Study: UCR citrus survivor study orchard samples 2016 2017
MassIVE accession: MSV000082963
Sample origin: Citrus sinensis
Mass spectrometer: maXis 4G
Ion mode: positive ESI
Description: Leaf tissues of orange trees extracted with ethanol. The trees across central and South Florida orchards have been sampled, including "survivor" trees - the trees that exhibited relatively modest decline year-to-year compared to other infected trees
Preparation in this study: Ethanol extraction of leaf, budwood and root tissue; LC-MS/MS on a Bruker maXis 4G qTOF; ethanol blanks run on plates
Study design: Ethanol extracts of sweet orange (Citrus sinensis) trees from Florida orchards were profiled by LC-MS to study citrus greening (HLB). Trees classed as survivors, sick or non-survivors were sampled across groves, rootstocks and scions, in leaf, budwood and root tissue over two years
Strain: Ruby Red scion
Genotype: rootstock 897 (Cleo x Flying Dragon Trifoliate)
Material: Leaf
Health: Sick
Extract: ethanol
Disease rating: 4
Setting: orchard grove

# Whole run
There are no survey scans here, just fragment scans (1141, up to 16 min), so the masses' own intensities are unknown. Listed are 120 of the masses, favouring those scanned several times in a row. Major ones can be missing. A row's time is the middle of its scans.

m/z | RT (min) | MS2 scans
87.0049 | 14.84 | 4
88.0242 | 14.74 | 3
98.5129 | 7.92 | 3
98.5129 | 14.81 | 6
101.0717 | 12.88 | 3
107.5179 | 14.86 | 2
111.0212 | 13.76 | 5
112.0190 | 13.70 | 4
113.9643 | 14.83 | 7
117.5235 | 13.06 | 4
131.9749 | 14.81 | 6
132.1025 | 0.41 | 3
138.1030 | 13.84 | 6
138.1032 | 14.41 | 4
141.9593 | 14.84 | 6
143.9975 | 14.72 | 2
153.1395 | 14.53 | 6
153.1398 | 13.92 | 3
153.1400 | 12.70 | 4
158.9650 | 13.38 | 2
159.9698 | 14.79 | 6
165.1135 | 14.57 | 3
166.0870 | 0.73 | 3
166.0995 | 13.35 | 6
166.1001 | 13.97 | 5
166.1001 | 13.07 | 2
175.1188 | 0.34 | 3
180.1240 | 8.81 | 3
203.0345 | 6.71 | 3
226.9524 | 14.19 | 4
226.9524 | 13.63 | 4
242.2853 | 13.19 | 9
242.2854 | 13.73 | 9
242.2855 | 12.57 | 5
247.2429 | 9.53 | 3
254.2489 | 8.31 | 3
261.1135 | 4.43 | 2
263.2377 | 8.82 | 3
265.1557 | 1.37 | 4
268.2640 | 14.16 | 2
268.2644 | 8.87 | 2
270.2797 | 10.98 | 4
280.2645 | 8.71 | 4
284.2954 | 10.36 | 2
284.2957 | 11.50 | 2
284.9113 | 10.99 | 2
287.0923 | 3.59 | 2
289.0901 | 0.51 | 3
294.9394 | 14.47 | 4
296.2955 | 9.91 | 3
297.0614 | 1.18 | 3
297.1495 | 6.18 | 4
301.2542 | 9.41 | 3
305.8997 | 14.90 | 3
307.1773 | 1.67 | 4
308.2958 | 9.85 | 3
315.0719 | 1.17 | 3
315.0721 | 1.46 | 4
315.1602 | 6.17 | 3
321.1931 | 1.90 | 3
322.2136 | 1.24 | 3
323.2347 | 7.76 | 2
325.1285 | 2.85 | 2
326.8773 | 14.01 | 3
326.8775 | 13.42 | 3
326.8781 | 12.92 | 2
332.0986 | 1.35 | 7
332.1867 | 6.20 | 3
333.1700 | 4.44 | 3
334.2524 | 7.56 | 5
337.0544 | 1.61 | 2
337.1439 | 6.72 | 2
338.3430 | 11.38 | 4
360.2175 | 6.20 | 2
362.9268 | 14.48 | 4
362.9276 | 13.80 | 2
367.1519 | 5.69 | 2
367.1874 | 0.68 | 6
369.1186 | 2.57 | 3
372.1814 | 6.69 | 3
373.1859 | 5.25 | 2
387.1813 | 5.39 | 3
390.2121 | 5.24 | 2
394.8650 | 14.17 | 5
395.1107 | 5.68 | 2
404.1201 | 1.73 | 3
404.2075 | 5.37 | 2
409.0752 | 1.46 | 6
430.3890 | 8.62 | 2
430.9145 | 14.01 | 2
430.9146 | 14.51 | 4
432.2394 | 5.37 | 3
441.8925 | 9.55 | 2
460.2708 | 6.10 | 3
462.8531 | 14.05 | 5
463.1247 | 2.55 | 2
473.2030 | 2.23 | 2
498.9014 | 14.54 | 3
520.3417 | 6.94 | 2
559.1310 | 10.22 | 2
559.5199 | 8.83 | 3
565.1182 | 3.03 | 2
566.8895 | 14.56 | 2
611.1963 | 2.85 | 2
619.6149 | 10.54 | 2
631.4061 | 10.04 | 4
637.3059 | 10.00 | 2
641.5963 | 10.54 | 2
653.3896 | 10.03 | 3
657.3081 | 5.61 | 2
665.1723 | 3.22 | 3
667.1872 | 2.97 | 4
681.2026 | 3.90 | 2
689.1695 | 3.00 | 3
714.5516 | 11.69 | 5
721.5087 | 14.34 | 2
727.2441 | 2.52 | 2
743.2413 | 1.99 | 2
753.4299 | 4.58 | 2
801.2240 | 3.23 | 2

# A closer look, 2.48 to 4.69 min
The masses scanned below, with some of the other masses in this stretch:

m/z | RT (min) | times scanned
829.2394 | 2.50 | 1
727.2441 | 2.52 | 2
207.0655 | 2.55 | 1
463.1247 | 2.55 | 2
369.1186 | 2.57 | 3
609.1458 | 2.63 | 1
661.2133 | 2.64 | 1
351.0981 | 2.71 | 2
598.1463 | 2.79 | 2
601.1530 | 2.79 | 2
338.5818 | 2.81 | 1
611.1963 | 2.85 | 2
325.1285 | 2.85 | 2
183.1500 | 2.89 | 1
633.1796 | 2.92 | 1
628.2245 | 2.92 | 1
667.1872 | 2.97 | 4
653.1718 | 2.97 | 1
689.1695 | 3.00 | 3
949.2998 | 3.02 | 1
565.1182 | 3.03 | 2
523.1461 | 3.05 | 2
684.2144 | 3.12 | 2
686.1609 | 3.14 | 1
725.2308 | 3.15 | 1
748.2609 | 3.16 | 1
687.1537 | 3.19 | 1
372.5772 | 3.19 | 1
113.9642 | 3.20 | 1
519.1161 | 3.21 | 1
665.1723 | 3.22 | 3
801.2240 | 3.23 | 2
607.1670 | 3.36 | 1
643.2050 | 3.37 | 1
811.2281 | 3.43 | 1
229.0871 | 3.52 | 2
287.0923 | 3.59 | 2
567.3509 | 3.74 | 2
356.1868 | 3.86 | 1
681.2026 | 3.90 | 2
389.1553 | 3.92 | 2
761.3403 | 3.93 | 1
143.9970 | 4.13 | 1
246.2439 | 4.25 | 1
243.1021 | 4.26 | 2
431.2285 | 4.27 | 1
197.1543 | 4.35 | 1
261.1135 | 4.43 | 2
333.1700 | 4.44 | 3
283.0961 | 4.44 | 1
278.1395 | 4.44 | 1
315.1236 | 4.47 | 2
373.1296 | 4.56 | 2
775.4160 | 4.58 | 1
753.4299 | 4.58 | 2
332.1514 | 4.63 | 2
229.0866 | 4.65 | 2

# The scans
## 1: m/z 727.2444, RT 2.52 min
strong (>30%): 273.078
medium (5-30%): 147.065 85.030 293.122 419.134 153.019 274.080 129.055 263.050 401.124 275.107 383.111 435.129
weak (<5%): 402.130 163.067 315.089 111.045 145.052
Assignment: C33H43O18+; most likely C33H42O18 as [M+H]+. No structure assigned. Confidence 0.98. Class: Flavonoids.
Assigned peaks:
85.030 = C4H5O2+
129.055 = C6H9O3+
147.065 = C6H11O4+
153.019 = C7H5O4+
273.078 = C15H13O5+
275.107 = C19H15O2+
293.122 = C12H21O8+
383.111 = C28H15O2+
401.124 = C21H21O8+
419.134 = C21H23O9+
435.129 = C21H23O10+
Ranked candidates for C33H42O18 [M+H]+:
Naringin 6''-rhamnoside, CC1OC(OCC2OC(Oc3cc(O)c4c(c3)OC(c3ccc(O)cc3)CC4=O)C(OC3OC(C)C(O)C(O)C3O)C(O)C2O)C(O)C(O)C1O (16%)
CC1OC(OC2C(OC3C(Oc4cc(O)c5c(c4)OC(c4ccc(O)cc4)CC5=O)OC(CO)C(O)C3O)OC(C)C(O)C2O)C(O)C(O)C1O (in silico) (4%)
none of these (80%)

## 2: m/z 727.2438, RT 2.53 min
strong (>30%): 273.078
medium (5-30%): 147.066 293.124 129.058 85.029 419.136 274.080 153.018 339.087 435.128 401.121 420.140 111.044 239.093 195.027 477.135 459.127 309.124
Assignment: C33H43O18+; most likely C33H42O18 as [M+H]+. No structure assigned. Confidence 0.95. Class: Flavonoids.
Assigned peaks:
85.029 = C4H5O2+
111.044 = C6H7O2+
147.066 = C6H11O4+
153.018 = C7H5O4+
239.093 = C12H15O5+
273.078 = C15H13O5+
293.124 = C12H21O8+
339.087 = C19H15O6+
419.136 = C21H23O9+
435.128 = C21H23O10+
459.127 = C23H23O10+
Ranked candidates for C33H42O18 [M+H]+:
Naringin 6''-rhamnoside, CC1OC(OCC2OC(Oc3cc(O)c4c(c3)OC(c3ccc(O)cc3)CC4=O)C(OC3OC(C)C(O)C(O)C3O)C(O)C2O)C(O)C(O)C1O (16%)
CC1OC(OC2C(OC3C(Oc4cc(O)c5c(c4)OC(c4ccc(O)cc4)CC5=O)OC(CO)C(O)C3O)OC(C)C(O)C2O)C(O)C(O)C1O (in silico) (4%)
none of these (80%)

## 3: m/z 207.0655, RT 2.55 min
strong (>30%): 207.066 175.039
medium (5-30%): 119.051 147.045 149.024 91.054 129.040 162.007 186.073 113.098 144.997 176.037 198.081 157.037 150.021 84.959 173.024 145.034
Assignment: Ion formula C11H11O4+; adduct and structure open. Possibly formed in the source. Confidence 1.00.
Assigned peaks:
91.054 = C7H7+
119.051 = C8H7O+ (C3H4O3 lost)
147.045 = C9H7O2+ (C2H4O2 lost)
149.024 = C8H5O3+ (C3H6O lost)
175.039 = C10H7O3+ (CH4O lost)
207.066 = C11H11O4+ precursor

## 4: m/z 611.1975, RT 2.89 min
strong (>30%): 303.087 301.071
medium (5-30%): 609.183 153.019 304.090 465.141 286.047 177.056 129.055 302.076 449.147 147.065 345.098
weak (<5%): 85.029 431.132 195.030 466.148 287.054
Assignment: [M+H]+ of C28H34O15. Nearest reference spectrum Hesperidin, c12cc(OC3OC(COC4OC(C)C(O)C(O)C4O)C(O)C(O)C3O)cc(O)c1C(=O)CC(c1ccc(OC)c(O)c1)O2; the fit is partial, so an isomer is as likely. The isomer Neohesperidin (COc1ccc(C2CC(=O)c3c(O)cc(OC4OC(CO)C(O)C(O)C4OC4OC(C)C(O)C(O)C4O)cc3O2)cc1O) fits about as well. Class: Flavonoids.
Assigned peaks:
85.029 = C4H5O2+
129.055 = C6H9O3+
153.019 = C7H5O4+
177.056 = C10H9O3+
195.030 = C9H7O5+
301.071 = C16H13O6+
303.087 = C16H15O6+
345.098 = C18H17O7+
465.141 = C22H25O11+

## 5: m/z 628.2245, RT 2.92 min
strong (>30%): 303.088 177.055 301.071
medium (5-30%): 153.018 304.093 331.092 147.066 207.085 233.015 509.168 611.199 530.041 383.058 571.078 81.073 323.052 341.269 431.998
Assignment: Appears at about the same time as scan 4, and the two masses fit one molecule, C28H34O15, as [M+H]+ there and [M+NH4]+ here. [M+NH4]+ of C28H34O15: Hesperidin, COc1ccc(C2CC(=O)c3c(O)cc(OC4OC(COC5OC(C)C(O)C(O)C5O)C(O)C(O)C4O)cc3O2)cc1O, or an isomer much like it. Confidence 0.98.
Assigned peaks:
147.066 = C6H11O4+
153.018 = C7H5O4+
177.055 = C10H9O3+
301.071 = C16H13O6+
303.088 = C16H15O6+
509.168 = C24H29O12+
611.199 = C28H35O15+ (NH3 lost)

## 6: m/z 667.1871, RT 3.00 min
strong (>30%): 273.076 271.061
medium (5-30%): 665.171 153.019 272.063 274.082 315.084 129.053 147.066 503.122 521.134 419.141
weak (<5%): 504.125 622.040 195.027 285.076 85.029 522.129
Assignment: C30H35O17+; most likely C30H34O17 as [M+H]+. No structure assigned. Confidence 0.91. Class: Flavonoids.
Assigned peaks:
147.066 = C6H11O4+
153.019 = C7H5O4+
271.061 = C15H11O5+
273.076 = C15H13O5+
419.141 = C14H27O14+
521.134 = C24H25O13+

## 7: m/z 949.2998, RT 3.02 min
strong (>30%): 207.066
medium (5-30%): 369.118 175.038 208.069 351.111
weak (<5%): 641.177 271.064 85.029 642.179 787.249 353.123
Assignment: C44H53O23+; most likely C44H52O23 as [M+H]+. No structure assigned. Confidence 0.94.
Assigned peaks:
175.038 = C10H7O3+
207.066 = C11H11O4+
351.111 = C17H19O8+
369.118 = C17H21O9+

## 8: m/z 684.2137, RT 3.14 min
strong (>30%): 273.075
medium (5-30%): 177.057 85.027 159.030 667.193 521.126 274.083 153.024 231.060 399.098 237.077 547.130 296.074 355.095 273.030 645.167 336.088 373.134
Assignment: Ion formula C30H38NO17+; adduct and structure open. Confidence 0.91.
Assigned peaks:
159.030 = C6H7O5+
177.057 = C10H9O3+
237.077 = C12H13O5+
273.075 = C15H13O5+
336.088 = C19H14NO5+
373.134 = C13H25O12+
399.098 = C10H23O16+
547.130 = C22H27O16+
667.193 = C30H35O17+ (NH3 lost)
Ranked candidates for C30H34O17 [M+NH4]+:
6''-O-Malonylnaringin, CC1OC(OC2C(Oc3cc(O)c4c(c3)OC(c3ccc(O)cc3)CC4=O)OC(COC(=O)CC(=O)O)C(O)C2O)C(O)C(O)C1O (20%)
COC(=O)CC(=O)OCC1OC(OC2=Cc3c(O)cc(O)cc3OC2c2ccc(O)cc2)C(OC2OCC(O)C(O)C2O)C(O)C1O (6%)
none of these (74%)

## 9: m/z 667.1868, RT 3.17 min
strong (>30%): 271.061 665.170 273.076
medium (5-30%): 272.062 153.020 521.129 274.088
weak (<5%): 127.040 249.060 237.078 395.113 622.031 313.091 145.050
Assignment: C30H35O17+; most likely C30H34O17 as [M+H]+. No structure assigned. Confidence 0.92. Class: Flavonoids.
Assigned peaks:
153.020 = C7H5O4+
271.061 = C15H11O5+
273.076 = C15H13O5+
521.129 = C24H25O13+

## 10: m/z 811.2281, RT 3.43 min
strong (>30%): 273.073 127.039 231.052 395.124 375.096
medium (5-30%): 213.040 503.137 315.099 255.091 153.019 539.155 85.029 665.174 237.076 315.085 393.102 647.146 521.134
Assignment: C36H43O21+; most likely C36H42O21 as [M+H]+. No structure assigned. Confidence 0.95.
Assigned peaks:
85.029 = C4H5O2+
127.039 = C6H7O3+
153.019 = C7H5O4+
213.040 = C9H9O6+
231.052 = C9H11O7+
237.076 = C12H13O5+
375.096 = C15H19O11+
395.124 = C15H23O12+
539.155 = C28H27O11+
665.174 = C30H33O17+

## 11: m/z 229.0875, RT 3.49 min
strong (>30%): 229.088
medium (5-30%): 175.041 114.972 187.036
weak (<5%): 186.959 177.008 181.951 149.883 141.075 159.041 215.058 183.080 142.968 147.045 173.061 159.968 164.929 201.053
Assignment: Tentative composition C14H13O3+.

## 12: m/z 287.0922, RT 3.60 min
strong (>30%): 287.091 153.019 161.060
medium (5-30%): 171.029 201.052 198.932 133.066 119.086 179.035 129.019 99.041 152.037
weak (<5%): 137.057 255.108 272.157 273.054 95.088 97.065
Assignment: Likely isosakuranetin, COc1ccc(C2CC(=O)c3c(O)cc(O)cc3O2)cc1 (C16H14O5, [M+H]+). Confidence 0.86. Class: Flavonoids.
Assigned peaks:
97.065 = C6H9O+
119.086 = C9H11+
129.019 = C5H5O4+
133.066 = C9H9O+
153.019 = C7H5O4+
161.060 = C10H9O2+
171.029 = C7H7O5+
179.035 = C9H7O4+ (piece *C1CC(=O)c2c(O)cc(O)cc2O1)
287.091 = C16H15O5+ precursor
Ranked candidates for C16H14O5 [M+H]+:
isosakuranetin, COc1ccc(C2CC(=O)c3c(O)cc(O)cc3O2)cc1 (86%)
none of these (14%)

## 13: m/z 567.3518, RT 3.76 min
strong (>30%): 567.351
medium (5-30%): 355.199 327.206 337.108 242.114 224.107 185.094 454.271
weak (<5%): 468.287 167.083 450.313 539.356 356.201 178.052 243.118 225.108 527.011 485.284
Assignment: Tentative composition C27H47N6O7+. Confidence 0.58.
Assigned peaks:
167.083 = C8H11N2O2+
178.052 = C9H8NO3+
185.094 = C8H13N2O3+
242.114 = C10H16N3O4+
355.199 = C16H27N4O5+
539.356 = C26H47N6O6+ (CO lost)
567.351 = C27H47N6O7+ precursor
Ranked candidates for C27H46N6O7 [M+H]+:
Cyclo(glycylleucylvalylleucylprolylseryl), CC(C)CC1N=C(O)C(C(C)C)N=C(O)C(CC(C)C)N=C(O)CN=C(O)C(CO)N=C(O)C2CCCN2C1=O (38%)
none of these (62%)

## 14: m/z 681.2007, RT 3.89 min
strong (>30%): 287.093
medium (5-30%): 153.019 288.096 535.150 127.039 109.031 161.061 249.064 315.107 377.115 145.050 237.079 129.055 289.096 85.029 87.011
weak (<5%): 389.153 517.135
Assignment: C31H37O17+; most likely C31H36O17 as [M+H]+. No structure assigned. Confidence 0.91. Class: Flavonoids.
Assigned peaks:
85.029 = C4H5O2+
127.039 = C6H7O3+
129.055 = C6H9O3+
145.050 = C6H9O4+
153.019 = C7H5O4+
161.061 = C10H9O2+
237.079 = C12H13O5+
287.093 = C16H15O5+
315.107 = C14H19O8+
389.153 = C28H21O2+
517.135 = C25H25O12+
535.150 = C25H27O13+
Ranked candidates for C31H36O17 [M+H]+:
COc1ccc(C2CC(=O)c3c(O)cc(OC4OC(COC(=O)CC(=O)O)C(O)C(O)C4OC4OC(C)C(O)C(O)C4O)cc3O2)cc1 (in silico) (14%)
none of these (86%)

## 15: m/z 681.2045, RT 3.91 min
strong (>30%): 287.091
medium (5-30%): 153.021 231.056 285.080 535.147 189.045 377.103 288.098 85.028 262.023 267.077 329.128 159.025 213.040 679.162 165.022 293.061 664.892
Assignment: Tentative composition C31H37O17+. Confidence 0.83.
Assigned peaks:
85.028 = C4H5O2+
213.040 = C9H9O6+
285.080 = C16H13O5+
287.091 = C16H15O5+
377.103 = C22H17O6+
535.147 = C25H27O13+

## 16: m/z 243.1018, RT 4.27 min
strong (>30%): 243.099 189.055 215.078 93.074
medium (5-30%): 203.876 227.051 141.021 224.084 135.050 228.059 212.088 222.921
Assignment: Tentative composition C15H15O3+.

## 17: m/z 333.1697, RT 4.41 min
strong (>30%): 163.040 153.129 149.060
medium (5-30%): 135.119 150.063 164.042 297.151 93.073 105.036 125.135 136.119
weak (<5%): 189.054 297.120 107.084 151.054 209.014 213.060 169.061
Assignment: Tentative composition C19H25O5+. A better scan would help confirm this. Confidence 0.81.
Assigned peaks:
149.060 = C9H9O2+
153.129 = C10H17O+
163.040 = C9H7O3+
297.151 = C19H21O3+ (2 H2O lost)

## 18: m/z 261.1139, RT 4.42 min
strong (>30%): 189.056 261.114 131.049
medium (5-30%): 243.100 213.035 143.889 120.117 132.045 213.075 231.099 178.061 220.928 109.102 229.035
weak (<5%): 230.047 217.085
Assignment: C15H17O4+; most likely C15H16O4 as [M+H]+. No structure assigned. A better scan would help confirm this. Confidence 0.82.
Assigned peaks:
109.102 = C8H13+
131.049 = C9H7O+
189.056 = C11H9O3+ (C4H8O lost)
261.114 = C15H17O4+ precursor

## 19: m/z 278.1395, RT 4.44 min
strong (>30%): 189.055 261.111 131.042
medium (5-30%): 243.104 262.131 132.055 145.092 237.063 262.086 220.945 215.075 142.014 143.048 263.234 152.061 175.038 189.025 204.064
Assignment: Comes out with scan 18, and the two masses fit one molecule, C15H16O4, as [M+H]+ there and [M+NH4]+ here. The ion is then C15H20NO4+.
Assigned peaks:
189.055 = C11H9O3+ (C4H11NO lost)
243.104 = C15H15O3+ (H2O + NH3 lost)
Ranked candidates for C15H16O4 [M+NH4]+:
Isomeranzin, COc1ccc2ccc(=O)oc2c1CC(=O)C(C)C (35%)
Meranzin, COc1ccc2ccc(=O)oc2c1CC1OC1(C)C (6%)
Auraptenol, C=C(C)C(O)Cc1c(OC)ccc2ccc(=O)oc12 (4%)
none of these (55%)

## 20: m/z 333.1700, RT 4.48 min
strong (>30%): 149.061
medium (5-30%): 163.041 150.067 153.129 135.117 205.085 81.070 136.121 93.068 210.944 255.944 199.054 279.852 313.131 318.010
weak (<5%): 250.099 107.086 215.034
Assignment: C19H25O5+; most likely C19H24O5 as [M+H]+. No structure assigned. Confidence 0.74.
Assigned peaks:
81.070 = C6H9+
107.086 = C8H11+
135.117 = C10H15+
149.061 = C9H9O2+
153.129 = C10H17O+
163.041 = C9H7O3+
205.085 = C12H13O3+
Ranked candidates for C19H24O5 [M+H]+:
Marmin, CC(=CCOc1ccc2ccc(=O)oc2c1)CCC(O)C(C)(C)O (14%)
[2-(1,3-benzodioxol-5-yl)-2-oxoethyl] 4-cyclohexylbutanoate, O=C(CCCC1CCCCC1)OCC(=O)c1ccc2c(c1)OCO2 (3%)
none of these (83%)

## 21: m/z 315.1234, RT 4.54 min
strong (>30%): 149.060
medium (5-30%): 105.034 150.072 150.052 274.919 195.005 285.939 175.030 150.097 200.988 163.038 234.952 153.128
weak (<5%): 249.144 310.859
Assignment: C18H19O5+; most likely C18H18O5 as [M+H]+. No structure assigned. A better scan would help confirm this. Confidence 0.84.
Assigned peaks:
105.034 = C7H5O+
149.060 = C9H9O2+
Ranked candidates for C18H18O5 [M+H]+:
Diethylene glycol dibenzoate, O=C(OCCOCCOC(=O)c1ccccc1)c1ccccc1 (25%)
none of these (75%)

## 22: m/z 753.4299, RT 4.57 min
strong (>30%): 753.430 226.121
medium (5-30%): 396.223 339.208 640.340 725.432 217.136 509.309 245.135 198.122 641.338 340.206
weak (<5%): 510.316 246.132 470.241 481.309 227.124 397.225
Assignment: C38H57N8O8+; most likely C38H56N8O8 as [M+H]+. No structure assigned. Confidence 0.93. Class: Carboxylic acids and derivatives.
Assigned peaks:
217.136 = C13H17N2O+
246.132 = C7H16N7O3+
640.340 = C33H46N5O8+
725.432 = C37H57N8O7+ (CO lost)
753.430 = C38H57N8O8+ precursor

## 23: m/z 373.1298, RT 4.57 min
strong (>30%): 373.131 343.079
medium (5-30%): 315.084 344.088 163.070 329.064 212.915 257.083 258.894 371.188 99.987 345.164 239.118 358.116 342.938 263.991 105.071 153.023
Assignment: Ion formula C20H21O7+; adduct and structure open. A better scan would help confirm this.

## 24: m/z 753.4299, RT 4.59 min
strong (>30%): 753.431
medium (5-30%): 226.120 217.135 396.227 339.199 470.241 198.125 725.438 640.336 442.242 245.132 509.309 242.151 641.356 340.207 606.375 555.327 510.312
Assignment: C38H57N8O8+; most likely C38H56N8O8 as [M+H]+. No structure assigned. Confidence 0.88. Class: Carboxylic acids and derivatives. A better scan would help confirm this.
Assigned peaks:
198.125 = C9H16N3O2+
217.135 = C13H17N2O+
226.120 = C10H16N3O3+
242.151 = C11H20N3O3+
640.336 = C33H46N5O8+
725.438 = C37H57N8O7+ (CO lost)
753.431 = C38H57N8O8+ precursor

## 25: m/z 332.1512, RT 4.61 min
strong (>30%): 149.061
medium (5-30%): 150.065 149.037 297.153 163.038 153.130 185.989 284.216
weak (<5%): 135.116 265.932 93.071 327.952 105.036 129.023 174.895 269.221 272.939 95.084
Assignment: Ion formula C18H22NO5+; adduct and structure open. A better scan would help confirm this. Confidence 0.95.
Assigned peaks:
93.071 = C7H9+
135.116 = C10H15+
149.061 = C9H9O2+

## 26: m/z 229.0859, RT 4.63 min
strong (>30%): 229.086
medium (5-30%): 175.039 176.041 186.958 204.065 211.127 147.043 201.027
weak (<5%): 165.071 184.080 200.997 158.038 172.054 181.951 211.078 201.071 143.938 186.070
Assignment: Ion formula C14H13O3+; adduct and structure open.

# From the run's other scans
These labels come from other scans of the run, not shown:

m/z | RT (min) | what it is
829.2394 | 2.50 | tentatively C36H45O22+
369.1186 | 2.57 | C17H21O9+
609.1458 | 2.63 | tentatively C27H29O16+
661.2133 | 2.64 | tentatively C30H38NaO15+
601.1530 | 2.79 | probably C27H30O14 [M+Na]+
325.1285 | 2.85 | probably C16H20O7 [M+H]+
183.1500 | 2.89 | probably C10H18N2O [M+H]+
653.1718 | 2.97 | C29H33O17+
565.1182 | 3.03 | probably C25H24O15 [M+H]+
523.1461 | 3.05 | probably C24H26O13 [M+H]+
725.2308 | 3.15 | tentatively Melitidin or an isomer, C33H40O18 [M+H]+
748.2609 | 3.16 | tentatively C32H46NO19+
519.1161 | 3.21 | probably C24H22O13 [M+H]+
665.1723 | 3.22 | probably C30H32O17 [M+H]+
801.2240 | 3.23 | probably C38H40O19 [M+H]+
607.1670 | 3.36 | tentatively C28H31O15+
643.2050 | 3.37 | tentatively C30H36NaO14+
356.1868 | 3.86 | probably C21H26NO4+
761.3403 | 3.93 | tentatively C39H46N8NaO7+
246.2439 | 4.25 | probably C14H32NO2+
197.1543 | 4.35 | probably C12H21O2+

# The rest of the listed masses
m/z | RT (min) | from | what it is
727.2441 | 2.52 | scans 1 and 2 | probably C33H42O18 [M+H]+
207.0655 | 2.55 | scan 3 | C11H11O4+
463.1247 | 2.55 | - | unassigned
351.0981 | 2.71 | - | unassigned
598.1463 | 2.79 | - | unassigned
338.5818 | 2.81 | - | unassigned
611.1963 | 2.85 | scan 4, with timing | probably [M+H]+ of the molecule that gives 628.2245 (Hesperidin or an isomer)
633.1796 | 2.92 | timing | probably [M+Na]+ of the molecule that gives 628.2245 (Hesperidin or an isomer)
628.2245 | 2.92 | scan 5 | Hesperidin or an isomer, C28H34O15 [M+NH4]+
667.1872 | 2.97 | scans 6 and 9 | probably C30H34O17 [M+H]+
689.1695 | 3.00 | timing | probably [M+Na]+ of the molecule that gives 667.1872 (C30H34O17)
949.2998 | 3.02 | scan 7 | probably C44H52O23 [M+H]+
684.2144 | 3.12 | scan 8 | C30H38NO17+
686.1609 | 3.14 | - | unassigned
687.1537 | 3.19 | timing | probably [M+Na]+ of the molecule that gives 665.1723 (C30H32O17)
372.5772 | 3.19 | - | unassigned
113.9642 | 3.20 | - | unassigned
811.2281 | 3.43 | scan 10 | probably C36H42O21 [M+H]+
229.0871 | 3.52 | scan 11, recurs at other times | tentatively C14H13O3+ (perhaps background, or a peak's tail)
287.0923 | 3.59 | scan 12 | likely isosakuranetin, C16H14O5 [M+H]+
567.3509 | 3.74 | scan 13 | tentatively C27H47N6O7+
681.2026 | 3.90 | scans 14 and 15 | probably C31H36O17 [M+H]+
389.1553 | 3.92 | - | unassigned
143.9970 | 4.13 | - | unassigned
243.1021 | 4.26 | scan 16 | tentatively C15H15O3+
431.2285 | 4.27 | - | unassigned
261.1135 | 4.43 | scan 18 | probably C15H16O4 [M+H]+
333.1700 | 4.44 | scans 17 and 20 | probably C19H24O5 [M+H]+
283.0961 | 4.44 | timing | probably [M+Na]+ of the molecule that gives 261.1135 (C15H16O4)
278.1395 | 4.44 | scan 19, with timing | probably [M+NH4]+ of the molecule that gives 261.1135 (C15H16O4)
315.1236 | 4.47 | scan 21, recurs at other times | probably C18H18O5 [M+H]+ (perhaps background, or a peak's tail)
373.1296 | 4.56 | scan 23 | probably C20H21O7+
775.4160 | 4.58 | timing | probably [M+Na]+ of the molecule that gives 753.4299 (C38H56N8O8)
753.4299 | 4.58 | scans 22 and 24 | probably C38H56N8O8 [M+H]+
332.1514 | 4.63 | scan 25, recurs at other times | probably C18H22NO5+ (perhaps background, or a peak's tail)
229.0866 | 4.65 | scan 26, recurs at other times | probably C14H13O3+ (perhaps background, or a peak's tail)

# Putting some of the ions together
- At 2.92 min, 3 masses probably come from one molecule, Hesperidin or an isomer (C28H34O15): 628.2245 [M+NH4]+, 611.1963 [M+H]+ and 633.1796 [M+Na]+.
- At 2.97 min, 2 masses probably come from one molecule, C30H34O17: 667.1872 [M+H]+ and 689.1695 [M+Na]+.
- At 3.22 min, 2 masses probably come from one molecule, C30H32O17: 665.1723 [M+H]+ and 687.1537 [M+Na]+.
- At 4.43 min, 3 masses probably come from one molecule, C15H16O4: 261.1135 [M+H]+, 283.0961 [M+Na]+ and 278.1395 [M+NH4]+.
- At 4.58 min, 2 masses probably come from one molecule, C38H56N8O8: 753.4299 [M+H]+ and 775.4160 [M+Na]+.